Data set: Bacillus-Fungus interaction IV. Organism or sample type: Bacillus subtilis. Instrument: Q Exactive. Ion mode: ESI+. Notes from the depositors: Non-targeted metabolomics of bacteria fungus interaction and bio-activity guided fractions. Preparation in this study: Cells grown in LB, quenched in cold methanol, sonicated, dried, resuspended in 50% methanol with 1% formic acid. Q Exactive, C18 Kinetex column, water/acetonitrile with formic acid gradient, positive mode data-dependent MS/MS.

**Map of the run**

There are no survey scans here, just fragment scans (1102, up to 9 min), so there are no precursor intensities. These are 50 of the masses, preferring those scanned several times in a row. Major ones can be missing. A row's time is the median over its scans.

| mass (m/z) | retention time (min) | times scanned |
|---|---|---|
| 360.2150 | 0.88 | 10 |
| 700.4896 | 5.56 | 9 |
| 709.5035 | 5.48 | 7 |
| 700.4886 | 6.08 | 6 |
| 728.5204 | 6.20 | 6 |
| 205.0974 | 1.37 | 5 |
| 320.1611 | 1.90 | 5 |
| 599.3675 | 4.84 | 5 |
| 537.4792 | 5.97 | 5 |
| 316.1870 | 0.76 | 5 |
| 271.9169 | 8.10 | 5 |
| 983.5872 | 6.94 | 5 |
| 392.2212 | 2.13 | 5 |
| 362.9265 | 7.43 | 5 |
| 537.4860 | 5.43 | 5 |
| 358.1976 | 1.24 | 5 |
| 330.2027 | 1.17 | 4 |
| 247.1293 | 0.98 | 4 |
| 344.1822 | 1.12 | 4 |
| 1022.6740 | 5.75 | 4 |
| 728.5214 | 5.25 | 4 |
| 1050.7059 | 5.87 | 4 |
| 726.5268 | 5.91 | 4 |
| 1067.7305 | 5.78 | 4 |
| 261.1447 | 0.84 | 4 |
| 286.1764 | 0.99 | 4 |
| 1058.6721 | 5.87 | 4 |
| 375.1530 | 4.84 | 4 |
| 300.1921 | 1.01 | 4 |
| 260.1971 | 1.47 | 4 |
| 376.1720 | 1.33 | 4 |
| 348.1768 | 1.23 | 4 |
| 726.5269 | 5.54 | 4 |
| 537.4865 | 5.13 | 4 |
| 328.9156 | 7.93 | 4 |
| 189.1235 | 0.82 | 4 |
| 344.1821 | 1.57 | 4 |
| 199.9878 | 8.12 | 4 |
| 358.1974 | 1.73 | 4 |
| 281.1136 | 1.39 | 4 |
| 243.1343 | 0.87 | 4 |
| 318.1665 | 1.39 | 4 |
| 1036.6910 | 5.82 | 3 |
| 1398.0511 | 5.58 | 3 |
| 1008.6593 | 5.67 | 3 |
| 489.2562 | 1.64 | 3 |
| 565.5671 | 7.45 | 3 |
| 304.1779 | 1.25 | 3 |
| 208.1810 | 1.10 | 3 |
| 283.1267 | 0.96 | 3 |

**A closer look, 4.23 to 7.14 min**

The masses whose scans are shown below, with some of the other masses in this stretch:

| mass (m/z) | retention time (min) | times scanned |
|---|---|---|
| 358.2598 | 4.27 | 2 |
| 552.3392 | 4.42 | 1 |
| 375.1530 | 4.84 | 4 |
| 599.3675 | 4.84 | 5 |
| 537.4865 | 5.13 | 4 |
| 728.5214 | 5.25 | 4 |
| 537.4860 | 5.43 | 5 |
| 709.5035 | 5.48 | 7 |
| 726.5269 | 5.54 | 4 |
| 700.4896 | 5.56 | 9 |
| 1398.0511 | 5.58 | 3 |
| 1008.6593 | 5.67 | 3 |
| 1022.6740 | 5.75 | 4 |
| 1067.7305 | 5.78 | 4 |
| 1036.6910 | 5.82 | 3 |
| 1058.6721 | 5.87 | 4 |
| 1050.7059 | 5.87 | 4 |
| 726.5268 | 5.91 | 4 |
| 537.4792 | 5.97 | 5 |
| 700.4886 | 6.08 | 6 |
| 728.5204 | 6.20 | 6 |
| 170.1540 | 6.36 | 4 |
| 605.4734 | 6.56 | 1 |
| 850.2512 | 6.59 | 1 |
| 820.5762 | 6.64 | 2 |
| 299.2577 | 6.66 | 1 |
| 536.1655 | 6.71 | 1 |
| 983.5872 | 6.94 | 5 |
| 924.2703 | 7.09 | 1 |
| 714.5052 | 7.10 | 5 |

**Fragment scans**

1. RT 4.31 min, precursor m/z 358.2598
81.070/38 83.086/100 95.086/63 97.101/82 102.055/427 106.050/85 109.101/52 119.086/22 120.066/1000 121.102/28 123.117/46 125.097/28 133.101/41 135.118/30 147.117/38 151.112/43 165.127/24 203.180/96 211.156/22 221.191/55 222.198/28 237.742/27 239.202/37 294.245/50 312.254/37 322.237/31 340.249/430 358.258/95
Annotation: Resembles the [M+H]+ spectrum of FA 13:1 amide of threonine (m/z 314.2326); the precursor differs by +C2H4O. Formula C19H35NO5, [M+H]+. Treat the relationship as a lead only.
Peaks:
358.258 C19H36NO5+ (precursor)
340.249 C19H34NO4+
239.202 C15H27O2+
221.191 C15H25O+
165.127 C11H17O+
151.112 C10H15O+
135.118 C10H15+
125.097 C8H13O+
123.117 C9H15+
121.102 C9H13+
120.066 C4H10NO3+
119.086 C9H11+
109.101 C8H13+
102.055 C4H8NO2+
97.101 C7H13+
95.086 C7H11+
83.086 C6H11+
81.070 C6H9+

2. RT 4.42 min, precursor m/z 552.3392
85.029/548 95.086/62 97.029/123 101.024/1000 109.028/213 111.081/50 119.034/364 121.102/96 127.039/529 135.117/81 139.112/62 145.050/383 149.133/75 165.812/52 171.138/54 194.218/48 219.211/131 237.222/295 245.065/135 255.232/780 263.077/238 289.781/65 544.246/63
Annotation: Ion C26H50NO11+, likely [M+NH4]+ of C26H46O11; structure open. (p = 0.98).
Peaks:
263.077 C10H15O8+
255.232 C16H31O2+
245.065 C10H13O7+
237.222 C16H29O+
219.211 C16H27+
171.138 C10H19O2+
149.133 C11H17+
145.050 C6H9O4+
139.112 C9H15O+
135.117 C10H15+
127.039 C6H7O3+
121.102 C9H13+
119.034 C4H7O4+
111.081 C7H11O+
109.028 C6H5O2+
101.024 C4H5O3+
97.029 C5H5O2+
95.086 C7H11+
85.029 C4H5O2+

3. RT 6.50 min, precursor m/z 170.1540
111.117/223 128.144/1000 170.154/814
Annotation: Ion C10H20NO+, likely [M+H]+ of C10H19NO; structure open. (p = 0.92).
Peaks:
170.154 C10H20NO+ (precursor)
128.144 C8H18N+
111.117 C8H15+

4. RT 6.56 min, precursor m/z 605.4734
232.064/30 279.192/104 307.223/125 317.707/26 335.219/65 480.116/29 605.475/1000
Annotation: Tentative formulas, best first: C32H65N2O8+, score 0.09.

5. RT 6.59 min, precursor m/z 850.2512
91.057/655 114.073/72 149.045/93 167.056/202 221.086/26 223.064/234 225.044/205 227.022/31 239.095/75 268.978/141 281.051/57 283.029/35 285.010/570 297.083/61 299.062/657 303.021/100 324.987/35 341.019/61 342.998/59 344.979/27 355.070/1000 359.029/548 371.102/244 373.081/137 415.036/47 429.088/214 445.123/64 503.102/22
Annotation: Reads as siloxane background ion. (p = 0.95)

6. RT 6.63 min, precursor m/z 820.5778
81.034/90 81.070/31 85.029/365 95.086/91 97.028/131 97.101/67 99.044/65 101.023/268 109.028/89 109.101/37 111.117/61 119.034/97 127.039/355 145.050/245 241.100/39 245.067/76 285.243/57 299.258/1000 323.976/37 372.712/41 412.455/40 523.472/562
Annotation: Small ions: 145.050 C6H9O4+, 119.034 C4H7O4+, 111.117 C8H15+, 109.028 C6H5O2+, 101.023 C4H5O3+, 99.044 C5H7O2+, 97.101 C7H13+, 97.028 C5H5O2+, 95.086 C7H11+, 85.029 C4H5O2+, 81.034 C5H5O+.

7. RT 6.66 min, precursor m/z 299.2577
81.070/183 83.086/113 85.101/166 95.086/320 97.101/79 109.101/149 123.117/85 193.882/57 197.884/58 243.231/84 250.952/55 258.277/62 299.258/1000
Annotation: Tentatively the lipid MG 15:0 (C18H36O4, [M+H-H2O]+). (p = 0.61).
Peaks:
299.258 C18H35O3+ (precursor)
243.231 C15H31O2+
123.117 C9H15+
109.101 C8H13+
97.101 C7H13+
95.086 C7H11+
85.101 C6H13+
83.086 C6H11+
81.070 C6H9+

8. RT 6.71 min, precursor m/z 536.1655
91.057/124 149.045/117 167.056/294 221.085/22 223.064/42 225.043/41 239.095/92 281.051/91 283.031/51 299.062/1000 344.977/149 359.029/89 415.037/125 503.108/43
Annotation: Reads as siloxane background ion. (p = 0.95)

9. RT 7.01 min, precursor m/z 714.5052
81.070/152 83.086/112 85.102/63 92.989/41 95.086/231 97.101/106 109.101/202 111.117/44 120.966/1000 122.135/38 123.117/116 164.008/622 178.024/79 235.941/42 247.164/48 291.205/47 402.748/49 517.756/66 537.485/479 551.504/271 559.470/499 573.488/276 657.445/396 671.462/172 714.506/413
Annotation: Composition C37H74NNaO8P+; not identified further. (p = 0.97). Class: Glycerophospholipids.
Peaks:
714.506 C37H74NNaO8P+ (precursor)
671.462 C35H69NaO8P+
657.445 C34H67NaO8P+
559.470 C34H64NaO4+
537.485 C32H66NaO4+
178.024 C3H10NNaO4P+
164.008 C2H8NNaO4P+
123.117 C9H15+
111.117 C8H15+
109.101 C8H13+
97.101 C7H13+
95.086 C7H11+
85.102 C6H13+
83.086 C6H11+
81.070 C6H9+

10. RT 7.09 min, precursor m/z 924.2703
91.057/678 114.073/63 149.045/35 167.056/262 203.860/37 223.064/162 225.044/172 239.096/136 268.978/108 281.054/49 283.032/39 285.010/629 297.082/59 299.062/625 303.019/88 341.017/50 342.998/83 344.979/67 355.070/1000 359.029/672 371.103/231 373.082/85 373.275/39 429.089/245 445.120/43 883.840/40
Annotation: Reads as siloxane background ion. (p = 0.95)

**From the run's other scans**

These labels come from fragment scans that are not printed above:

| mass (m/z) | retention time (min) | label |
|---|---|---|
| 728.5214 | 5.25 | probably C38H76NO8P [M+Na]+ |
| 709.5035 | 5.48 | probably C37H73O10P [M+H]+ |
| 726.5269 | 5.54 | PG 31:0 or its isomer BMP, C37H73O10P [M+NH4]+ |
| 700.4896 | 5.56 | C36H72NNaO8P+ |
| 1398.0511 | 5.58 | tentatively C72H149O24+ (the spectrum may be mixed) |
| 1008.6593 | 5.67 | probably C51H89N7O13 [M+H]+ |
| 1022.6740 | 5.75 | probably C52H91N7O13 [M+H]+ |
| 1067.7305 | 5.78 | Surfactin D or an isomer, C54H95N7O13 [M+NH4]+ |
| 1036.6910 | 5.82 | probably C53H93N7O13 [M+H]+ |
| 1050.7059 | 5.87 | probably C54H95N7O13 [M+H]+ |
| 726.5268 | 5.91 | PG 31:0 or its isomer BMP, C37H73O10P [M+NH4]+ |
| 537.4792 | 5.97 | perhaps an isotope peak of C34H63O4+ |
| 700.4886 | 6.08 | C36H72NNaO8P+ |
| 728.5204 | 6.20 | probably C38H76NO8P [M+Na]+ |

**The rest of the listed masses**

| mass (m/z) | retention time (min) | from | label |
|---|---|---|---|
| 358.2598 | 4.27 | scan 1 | probably C19H35NO5 [M+H]+ |
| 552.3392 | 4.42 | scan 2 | probably C26H46O11 [M+NH4]+ |
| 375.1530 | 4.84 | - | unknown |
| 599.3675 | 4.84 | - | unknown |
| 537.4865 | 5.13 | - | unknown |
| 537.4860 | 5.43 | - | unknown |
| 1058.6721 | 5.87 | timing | probably [M+Na]+ of the molecule that gives 1036.6910 (C53H93N7O13) |
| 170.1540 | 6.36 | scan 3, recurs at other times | probably C10H19NO [M+H]+ (perhaps background, or a peak's tail) |
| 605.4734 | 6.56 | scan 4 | unknown |
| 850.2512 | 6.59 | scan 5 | probably a siloxane background ion |
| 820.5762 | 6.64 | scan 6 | unknown |
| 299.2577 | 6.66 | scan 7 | tentatively MG 15:0, C18H36O4 [M+H-H2O]+ |
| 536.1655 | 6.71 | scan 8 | probably a siloxane background ion |
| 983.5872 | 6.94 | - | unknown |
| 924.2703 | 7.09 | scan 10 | probably a siloxane background ion |
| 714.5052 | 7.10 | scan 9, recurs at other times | C37H74NNaO8P+ (perhaps background, or a peak's tail) |

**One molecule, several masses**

- At 5.82 min, 2 masses probably come from one molecule, C53H93N7O13: 1036.6910 [M+H]+ and 1058.6721 [M+Na]+.